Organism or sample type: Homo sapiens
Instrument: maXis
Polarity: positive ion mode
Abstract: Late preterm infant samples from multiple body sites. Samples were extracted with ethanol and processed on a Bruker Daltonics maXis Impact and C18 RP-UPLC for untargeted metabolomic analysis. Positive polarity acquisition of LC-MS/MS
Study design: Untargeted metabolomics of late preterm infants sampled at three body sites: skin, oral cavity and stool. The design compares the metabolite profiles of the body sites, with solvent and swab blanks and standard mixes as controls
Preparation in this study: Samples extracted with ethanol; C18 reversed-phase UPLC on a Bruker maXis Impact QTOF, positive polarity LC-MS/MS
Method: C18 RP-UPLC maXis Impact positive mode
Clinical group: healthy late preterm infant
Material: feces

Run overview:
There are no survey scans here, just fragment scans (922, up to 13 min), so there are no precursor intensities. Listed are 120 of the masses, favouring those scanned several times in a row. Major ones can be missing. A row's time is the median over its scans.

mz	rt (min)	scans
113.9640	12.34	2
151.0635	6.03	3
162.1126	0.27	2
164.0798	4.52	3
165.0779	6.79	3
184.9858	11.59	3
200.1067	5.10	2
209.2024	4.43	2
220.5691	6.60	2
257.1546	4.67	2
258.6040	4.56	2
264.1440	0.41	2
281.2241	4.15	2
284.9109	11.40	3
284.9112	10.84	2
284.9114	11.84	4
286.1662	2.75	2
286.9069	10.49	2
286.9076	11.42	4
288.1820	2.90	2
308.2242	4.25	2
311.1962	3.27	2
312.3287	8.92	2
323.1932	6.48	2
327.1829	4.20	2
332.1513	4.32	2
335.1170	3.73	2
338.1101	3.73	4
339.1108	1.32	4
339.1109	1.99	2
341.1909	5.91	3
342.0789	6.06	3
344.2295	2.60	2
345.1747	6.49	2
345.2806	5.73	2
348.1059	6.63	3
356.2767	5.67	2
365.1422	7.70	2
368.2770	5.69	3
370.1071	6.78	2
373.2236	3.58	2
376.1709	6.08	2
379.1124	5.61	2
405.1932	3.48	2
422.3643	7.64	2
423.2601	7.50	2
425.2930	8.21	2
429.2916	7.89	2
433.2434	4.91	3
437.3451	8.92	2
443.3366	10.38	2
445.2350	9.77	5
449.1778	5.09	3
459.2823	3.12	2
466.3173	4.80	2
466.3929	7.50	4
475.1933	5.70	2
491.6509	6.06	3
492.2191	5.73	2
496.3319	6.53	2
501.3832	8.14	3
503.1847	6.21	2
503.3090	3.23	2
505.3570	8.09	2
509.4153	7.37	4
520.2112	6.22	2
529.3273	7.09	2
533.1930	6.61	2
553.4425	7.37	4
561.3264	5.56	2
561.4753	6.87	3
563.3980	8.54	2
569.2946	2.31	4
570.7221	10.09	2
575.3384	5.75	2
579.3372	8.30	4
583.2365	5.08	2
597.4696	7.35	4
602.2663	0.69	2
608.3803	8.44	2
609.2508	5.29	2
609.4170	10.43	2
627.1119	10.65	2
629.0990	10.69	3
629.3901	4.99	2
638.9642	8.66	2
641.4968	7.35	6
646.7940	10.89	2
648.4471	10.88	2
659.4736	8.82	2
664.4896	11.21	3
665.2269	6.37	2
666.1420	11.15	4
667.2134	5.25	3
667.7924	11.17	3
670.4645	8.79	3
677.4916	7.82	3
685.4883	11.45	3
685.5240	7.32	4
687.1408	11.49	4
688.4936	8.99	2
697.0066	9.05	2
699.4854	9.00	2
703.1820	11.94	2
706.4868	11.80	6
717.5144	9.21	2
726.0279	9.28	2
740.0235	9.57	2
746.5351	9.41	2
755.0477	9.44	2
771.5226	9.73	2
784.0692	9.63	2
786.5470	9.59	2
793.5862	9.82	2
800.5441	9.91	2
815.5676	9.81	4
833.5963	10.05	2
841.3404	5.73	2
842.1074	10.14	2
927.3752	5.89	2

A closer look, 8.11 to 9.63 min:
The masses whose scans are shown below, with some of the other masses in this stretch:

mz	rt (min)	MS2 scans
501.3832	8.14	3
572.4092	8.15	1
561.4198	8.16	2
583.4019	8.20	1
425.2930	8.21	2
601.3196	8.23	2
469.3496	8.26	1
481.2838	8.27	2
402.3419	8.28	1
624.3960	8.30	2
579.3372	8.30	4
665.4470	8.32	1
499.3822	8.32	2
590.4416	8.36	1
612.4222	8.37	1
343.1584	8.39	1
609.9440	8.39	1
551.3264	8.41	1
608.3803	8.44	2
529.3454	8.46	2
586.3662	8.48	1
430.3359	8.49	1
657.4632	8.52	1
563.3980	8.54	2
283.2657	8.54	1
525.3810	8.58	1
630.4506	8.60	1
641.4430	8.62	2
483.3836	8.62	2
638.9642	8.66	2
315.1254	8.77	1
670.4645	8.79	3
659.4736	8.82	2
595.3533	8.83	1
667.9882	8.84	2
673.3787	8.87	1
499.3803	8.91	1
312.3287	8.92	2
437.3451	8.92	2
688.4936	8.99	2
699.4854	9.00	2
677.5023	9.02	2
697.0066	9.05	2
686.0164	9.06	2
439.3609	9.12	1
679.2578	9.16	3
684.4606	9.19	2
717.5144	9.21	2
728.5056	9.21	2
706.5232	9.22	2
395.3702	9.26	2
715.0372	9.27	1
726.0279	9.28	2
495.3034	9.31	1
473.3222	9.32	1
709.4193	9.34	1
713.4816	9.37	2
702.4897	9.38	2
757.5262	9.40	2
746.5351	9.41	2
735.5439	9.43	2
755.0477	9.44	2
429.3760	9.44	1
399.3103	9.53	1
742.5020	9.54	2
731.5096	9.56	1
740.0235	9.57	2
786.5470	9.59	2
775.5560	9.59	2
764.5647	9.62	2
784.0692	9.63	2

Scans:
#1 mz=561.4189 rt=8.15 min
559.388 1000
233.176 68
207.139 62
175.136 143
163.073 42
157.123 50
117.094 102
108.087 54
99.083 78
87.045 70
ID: Fragments with one fitting formula: 99.083 C6H11O+, 87.045 C4H7O2+.

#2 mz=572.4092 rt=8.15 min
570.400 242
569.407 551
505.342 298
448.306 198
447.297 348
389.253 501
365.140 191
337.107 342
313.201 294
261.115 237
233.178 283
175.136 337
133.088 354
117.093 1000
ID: Fragments with one fitting formula: 117.093 C6H13O2+.

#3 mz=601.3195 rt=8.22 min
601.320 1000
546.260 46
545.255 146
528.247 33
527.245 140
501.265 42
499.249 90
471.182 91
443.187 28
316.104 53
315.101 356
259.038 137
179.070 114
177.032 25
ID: Losses from the precursor: C4H8 to 545.255. Likely formula C28H51O10P ([M+Na]+, ion C28H51NaO10P+). This scan alone may not settle the call. (p = 0.73)

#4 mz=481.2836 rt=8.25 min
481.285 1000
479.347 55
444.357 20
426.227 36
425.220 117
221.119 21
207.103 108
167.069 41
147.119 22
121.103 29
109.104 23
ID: Losses from the precursor: C4H8 to 425.220. Best ion formula, uncertain: C32H37N2O2+. This scan alone may not settle the call. (p = 0.70).
Structure candidates for C32H36N2O2 [M+H]+, most likely first:
- 0.06 4-[4-(4-butoxyanilino)phenyl]-N-(4-butoxyphenyl)aniline, CCCCOc1ccc(Nc2ccc(-c3ccc(Nc4ccc(OCCCC)cc4)cc3)cc2)cc1
- 0.05 CCCCn1c2cc3c(=O)c4c(C)cc(C)cc4n(CCCC)c3cc2c(=O)c2c(C)cc(C)cc21
- 0.03 2,5,9-tributyl-12H-quinolino[2,3-b]acridine-7,14-dione, CCCCc1ccc2[nH]c3cc4c(=O)c5cc(CCCC)ccc5n(CCCC)c4cc3c(=O)c2c1
- 0.86 not listed

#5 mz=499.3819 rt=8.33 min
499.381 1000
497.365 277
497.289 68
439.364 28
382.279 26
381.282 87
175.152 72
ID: Losses from the precursor: C2H4O2 to 439.364. Best ion formula, uncertain: C30H52NaO4+. This scan alone may not settle the call.

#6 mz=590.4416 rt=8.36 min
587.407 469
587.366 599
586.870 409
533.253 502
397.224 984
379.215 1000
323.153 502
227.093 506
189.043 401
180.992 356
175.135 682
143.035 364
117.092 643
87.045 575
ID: Fragments with one fitting formula: 87.045 C4H7O2+. Ranked ion formulas (unconfirmed): C35H60NO6+, score 0.15.

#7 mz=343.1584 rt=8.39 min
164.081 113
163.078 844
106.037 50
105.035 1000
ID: [M+H]+ of C20H22O5; best candidate, uncertain: Di(propylene glycol) dibenzoate, CC(COCC(C)OC(=O)c1ccccc1)OC(=O)c1ccccc1. (p = 0.61). Class: Benzene and substituted derivatives.
Structure candidates for C20H22O5 [M+H]+, most likely first:
- 0.61 Di(propylene glycol) dibenzoate, CC(COCC(C)OC(=O)c1ccccc1)OC(=O)c1ccccc1
- 0.11 2-(2-benzoyloxypropoxy)propyl benzoate, CC(COC(=O)c1ccccc1)OCC(C)OC(=O)c1ccccc1
- 0.10 3-(3-benzoyloxypropoxy)propyl benzoate, O=C(OCCCOCCCOC(=O)c1ccccc1)c1ccccc1
- 0.09 2-(1-benzoyloxypropan-2-yloxy)propyl benzoate, CC(COC(=O)c1ccccc1)OC(C)COC(=O)c1ccccc1
- 0.09 not listed

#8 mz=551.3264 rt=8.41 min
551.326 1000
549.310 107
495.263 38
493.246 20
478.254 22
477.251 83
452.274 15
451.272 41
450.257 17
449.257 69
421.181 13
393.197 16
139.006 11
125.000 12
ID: Losses from the precursor: C4H8 to 495.263. Best ion formula, uncertain: C33H44FN2O4+. This scan alone may not settle the call. (p = 0.71).
Structure candidates for C33H43FN2O4 [M+H]+, most likely first:
- 0.27 Cc1nc2c(cc(C3CCC(C)(C)CC3)n2C)c(-c2cc(F)c3c(c2C)CCCO3)c1C(OC(C)(C)C)C(=O)O
- 0.73 not listed

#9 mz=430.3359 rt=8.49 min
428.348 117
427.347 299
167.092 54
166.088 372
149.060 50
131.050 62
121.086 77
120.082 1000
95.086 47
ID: Likely formula C27H43NO3 ([M+H]+, ion C27H44NO3+). This scan alone may not settle the call. (p = 0.80)

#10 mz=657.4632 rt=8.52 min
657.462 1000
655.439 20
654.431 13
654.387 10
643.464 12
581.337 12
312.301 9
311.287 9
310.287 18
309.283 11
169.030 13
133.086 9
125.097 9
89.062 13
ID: Best ion formula, uncertain: C34H66NaO10+. This scan alone may not settle the call.

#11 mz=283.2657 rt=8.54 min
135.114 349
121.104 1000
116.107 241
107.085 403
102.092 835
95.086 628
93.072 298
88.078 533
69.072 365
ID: Likely formula C18H34O2 ([M+H]+, ion C18H35O2+). (p = 0.75) Class: Fatty Acyls.

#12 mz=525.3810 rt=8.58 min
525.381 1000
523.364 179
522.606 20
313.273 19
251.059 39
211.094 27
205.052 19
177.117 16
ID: Likely formula C28H54O7 ([M+Na]+, ion C28H54NaO7+).

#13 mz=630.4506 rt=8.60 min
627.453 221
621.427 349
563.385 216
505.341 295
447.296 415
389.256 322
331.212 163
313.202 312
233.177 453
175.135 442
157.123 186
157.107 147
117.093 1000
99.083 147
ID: Fragments with one fitting formula: 99.083 C6H11O+.

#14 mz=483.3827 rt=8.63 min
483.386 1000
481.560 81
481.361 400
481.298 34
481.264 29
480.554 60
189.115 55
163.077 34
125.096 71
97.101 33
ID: Best ion formula, uncertain: C30H52NaO3+. This scan alone may not settle the call.

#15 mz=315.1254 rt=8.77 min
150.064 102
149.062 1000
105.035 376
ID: [M+H]+ of C18H18O5; probably Diethylene glycol dibenzoate, O=C(OCCOCCOC(=O)c1ccccc1)c1ccccc1 or a near isomer. (p = 0.89).
Structure candidates for C18H18O5 [M+H]+, most likely first:
- 0.45 Diethylene glycol dibenzoate, O=C(OCCOCCOC(=O)c1ccccc1)c1ccccc1
- 0.55 not listed

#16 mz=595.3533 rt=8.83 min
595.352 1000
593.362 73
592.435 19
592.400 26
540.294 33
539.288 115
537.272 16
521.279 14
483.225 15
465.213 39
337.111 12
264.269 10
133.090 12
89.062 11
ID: Losses from the precursor: C4H8 to 539.288. Fragments with one fitting formula: 89.062 C4H9O2+.

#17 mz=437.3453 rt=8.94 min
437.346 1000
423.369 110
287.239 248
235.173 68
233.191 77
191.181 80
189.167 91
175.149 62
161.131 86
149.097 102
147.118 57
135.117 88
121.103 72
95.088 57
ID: The ion is C30H45O2+. This scan alone may not settle the call. (p = 0.98).
Structure candidates for C30H44O2 [M+H]+, most likely first:
- 0.08 CC1CCC2(C)CCC3(C)C(=CC(=O)C4C5(C)C=CC(=O)C(C)(C)C5CCC43C)C2C1C (in silico)
- 0.05 CC1(C)CCC2(C)CCC3(C)C(=CC(=O)C4C5(C)C=CC(=O)C(C)(C)C5CCC43C)C2C1 (in silico)
- 0.87 not listed

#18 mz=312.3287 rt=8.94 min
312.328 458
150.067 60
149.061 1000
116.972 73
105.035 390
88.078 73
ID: The ion is C20H42NO+. This scan alone may not settle the call. Some main peaks are unassigned, so the spectrum may be mixed.

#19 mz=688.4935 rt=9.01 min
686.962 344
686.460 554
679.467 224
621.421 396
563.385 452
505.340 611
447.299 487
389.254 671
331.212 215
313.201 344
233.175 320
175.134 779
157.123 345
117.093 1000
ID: Best ion formula, uncertain: C37H70NO10+.

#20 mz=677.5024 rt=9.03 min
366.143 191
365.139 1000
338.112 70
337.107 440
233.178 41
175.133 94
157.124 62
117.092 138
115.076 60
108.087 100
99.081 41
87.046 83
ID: Best ion formula, uncertain: C37H70N2NaO7+. This scan alone may not settle the call.

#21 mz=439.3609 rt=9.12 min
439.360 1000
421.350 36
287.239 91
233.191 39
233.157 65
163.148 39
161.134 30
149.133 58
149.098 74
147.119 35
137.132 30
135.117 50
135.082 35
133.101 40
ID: Losses from the precursor: H2O to 421.350. Likely formula C30H46O2 ([M+H]+, ion C30H47O2+). This scan alone may not settle the call. (p = 0.76)

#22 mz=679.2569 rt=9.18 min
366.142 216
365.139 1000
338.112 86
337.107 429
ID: Ranked ion formulas (unconfirmed): C33H43O15+, score 0.26; C31H44NaO15+, score 0.09.

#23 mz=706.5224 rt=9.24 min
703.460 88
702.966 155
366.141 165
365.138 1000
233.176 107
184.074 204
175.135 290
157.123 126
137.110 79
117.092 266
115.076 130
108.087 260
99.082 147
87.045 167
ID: Fragments with one fitting formula: 137.110 C8H13N2+, 87.045 C4H7O2+.

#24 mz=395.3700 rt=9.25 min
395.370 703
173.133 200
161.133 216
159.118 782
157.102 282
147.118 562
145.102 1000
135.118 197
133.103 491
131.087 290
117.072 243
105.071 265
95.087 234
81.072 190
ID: Best ion formula, uncertain: C29H47+. (p = 0.88). Class: Steroids and steroid derivatives.
Structure candidates, most likely first:
- 0.19 Ikshusterol, CCC(CCC(C)C1CCC2C3C(O)C=C4CC(O)CCC4(C)C3CCC12C)C(C)C as [M+H-2H2O]+
- 0.04 Stigmast-4-ene-3,6-diol, CCC(CCC(C)C1CCC2C3CC(O)C4=CC(O)CCC4(C)C3CCC12C)C(C)C as [M+H-2H2O]+
- 0.04 CCC(CCC(C)C1CCC2C3C=CC4=CC=CCC4(C)C3CCC12C)C(C)C as [M+H]+
- 0.73 not listed

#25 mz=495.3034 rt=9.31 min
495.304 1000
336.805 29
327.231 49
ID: The ion is C29H45NaO3P+. Another ion of the same compound would help confirm this.

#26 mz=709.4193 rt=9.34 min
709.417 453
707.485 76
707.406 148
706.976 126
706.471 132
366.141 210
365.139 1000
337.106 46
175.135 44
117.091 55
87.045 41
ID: Ranked ion formulas (unconfirmed): C38H61O12+, score 0.20.

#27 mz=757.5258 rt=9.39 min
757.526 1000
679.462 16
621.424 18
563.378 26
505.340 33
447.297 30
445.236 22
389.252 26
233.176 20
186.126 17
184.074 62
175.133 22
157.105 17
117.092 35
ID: Best ion formula, uncertain: C42H75N2NaO6P+. Another ion of the same compound would help confirm this. (p = 0.87)

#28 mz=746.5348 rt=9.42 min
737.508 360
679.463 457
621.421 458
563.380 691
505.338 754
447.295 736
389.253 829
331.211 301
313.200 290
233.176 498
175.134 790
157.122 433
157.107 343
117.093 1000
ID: Ranked ion formulas (unconfirmed): C40H77NO9P+, score 0.38.

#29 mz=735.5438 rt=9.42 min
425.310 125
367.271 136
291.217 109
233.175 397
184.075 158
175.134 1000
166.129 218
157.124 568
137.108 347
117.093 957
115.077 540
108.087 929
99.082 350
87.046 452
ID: Best ion formula, uncertain: C42H76N2O6P+. This scan alone may not settle the call. (p = 0.86)

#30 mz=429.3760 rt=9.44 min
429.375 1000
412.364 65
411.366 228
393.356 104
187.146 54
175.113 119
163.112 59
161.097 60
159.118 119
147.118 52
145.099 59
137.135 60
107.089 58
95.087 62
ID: Losses from the precursor: H2O to 411.366, 2 H2O to 393.356. Likely formula C29H48O2 ([M+H]+, ion C29H49O2+). (p = 0.77).
Structure candidates for C29H48O2 [M+H]+, most likely first:
- 0.12 CCC(CCC(C)C1CCC2C3C(=O)C=C4CC(O)CCC4(C)C3CCC12C)C(C)C
- 0.08 CCC(CCC(C)C1CCC2C3C(C=O)=C4CC(O)CCC4(C)C3CCC12C)C(C)C
- 0.04 Stigmastane-3,6-dione, CCC(CCC(C)C1CCC2C3CC(=O)C4CC(=O)CCC4(C)C3CCC12C)C(C)C
- 0.76 not listed

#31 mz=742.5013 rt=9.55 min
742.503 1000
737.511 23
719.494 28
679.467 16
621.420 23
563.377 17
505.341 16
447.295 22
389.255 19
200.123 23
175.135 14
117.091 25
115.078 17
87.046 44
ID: Fragments with one fitting formula: 87.046 C4H7O2+.

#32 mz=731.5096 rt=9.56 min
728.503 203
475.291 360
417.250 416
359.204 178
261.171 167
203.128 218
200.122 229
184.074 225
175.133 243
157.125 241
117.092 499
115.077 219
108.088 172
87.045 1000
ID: Fragments with one fitting formula: 157.125 C9H17O2+, 87.045 C4H7O2+.

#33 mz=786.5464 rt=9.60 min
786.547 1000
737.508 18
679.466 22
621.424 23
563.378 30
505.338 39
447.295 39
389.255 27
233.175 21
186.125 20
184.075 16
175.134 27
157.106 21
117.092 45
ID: Likely the lipid PC O-36:6 (C44H78NO7P, [M+Na]+). Another ion of the same compound would help confirm this. (p = 0.72)

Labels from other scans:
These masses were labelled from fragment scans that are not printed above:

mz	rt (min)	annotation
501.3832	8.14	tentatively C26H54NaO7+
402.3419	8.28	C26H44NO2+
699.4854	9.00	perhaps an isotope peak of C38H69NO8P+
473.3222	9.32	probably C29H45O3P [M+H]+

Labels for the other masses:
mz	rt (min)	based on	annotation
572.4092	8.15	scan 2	no label
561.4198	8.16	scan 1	no label
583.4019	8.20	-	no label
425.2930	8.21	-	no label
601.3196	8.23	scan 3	probably C28H51O10P [M+Na]+
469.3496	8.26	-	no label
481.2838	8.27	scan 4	tentatively C32H37N2O2+
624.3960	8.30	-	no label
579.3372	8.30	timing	probably [M+H]+ of the molecule that gives 601.3196 (C28H51O10P)
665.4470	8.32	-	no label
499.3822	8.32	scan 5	tentatively C30H52NaO4+
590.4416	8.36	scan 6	no label
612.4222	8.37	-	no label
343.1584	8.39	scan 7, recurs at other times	tentatively Di(propylene glycol) dibenzoate, C20H22O5 [M+H]+, usually a lab contaminant (perhaps background, or a peak's tail)
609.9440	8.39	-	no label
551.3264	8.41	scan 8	tentatively C33H44FN2O4+
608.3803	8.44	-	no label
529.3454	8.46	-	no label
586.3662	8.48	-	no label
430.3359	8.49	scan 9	probably C27H43NO3 [M+H]+
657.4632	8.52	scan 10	tentatively C34H66NaO10+
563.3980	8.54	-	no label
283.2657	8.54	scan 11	probably C18H34O2 [M+H]+
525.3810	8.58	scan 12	probably C28H54O7 [M+Na]+
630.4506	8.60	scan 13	no label
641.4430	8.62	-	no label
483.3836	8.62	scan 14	tentatively C30H52NaO3+
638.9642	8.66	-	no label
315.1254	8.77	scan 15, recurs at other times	likely Diethylene glycol dibenzoate or an isomer, C18H18O5 [M+H]+, usually a lab contaminant (perhaps background, or a peak's tail)
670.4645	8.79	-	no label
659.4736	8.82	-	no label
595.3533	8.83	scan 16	no label
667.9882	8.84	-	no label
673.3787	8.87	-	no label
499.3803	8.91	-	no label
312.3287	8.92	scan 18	probably C20H42NO+ (the spectrum may be mixed)
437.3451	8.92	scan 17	probably C30H45O2+
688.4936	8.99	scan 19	tentatively C37H70NO10+
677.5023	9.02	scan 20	tentatively C37H70N2NaO7+
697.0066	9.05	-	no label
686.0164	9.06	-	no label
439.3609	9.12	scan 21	probably C30H46O2 [M+H]+
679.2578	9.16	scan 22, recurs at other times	no label (perhaps background, or a peak's tail)
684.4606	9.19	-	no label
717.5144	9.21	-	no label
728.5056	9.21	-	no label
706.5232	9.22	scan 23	no label
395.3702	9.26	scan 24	tentatively C29H47+
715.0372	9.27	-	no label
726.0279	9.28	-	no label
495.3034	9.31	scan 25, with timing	probably [M+Na]+ of the molecule that gives 473.3222 (C29H45O3P)
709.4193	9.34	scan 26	no label
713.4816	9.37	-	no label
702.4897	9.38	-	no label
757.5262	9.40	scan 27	tentatively C42H75N2NaO6P+
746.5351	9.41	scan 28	no label
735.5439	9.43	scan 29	tentatively C42H76N2O6P+
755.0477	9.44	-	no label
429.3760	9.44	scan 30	probably C29H48O2 [M+H]+
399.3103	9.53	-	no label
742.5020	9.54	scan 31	no label
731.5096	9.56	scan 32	no label
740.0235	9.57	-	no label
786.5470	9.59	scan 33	likely PC O-36:6, C44H78NO7P [M+Na]+
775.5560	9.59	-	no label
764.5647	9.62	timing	probably [M+H]+ of the molecule that gives 786.5470 (likely PC O-36:6)
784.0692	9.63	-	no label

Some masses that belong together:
- At 8.23 min, 2 masses probably come from one molecule, C28H51O10P: 601.3196 [M+Na]+ and 579.3372 [M+H]+.
- At 9.32 min, 2 masses probably come from one molecule, C29H45O3P: 473.3222 [M+H]+ and 495.3034 [M+Na]+.
- At 9.59 min, 2 masses probably come from one molecule, likely PC O-36:6 (C44H78NO7P): 786.5470 [M+Na]+ and 764.5647 [M+H]+.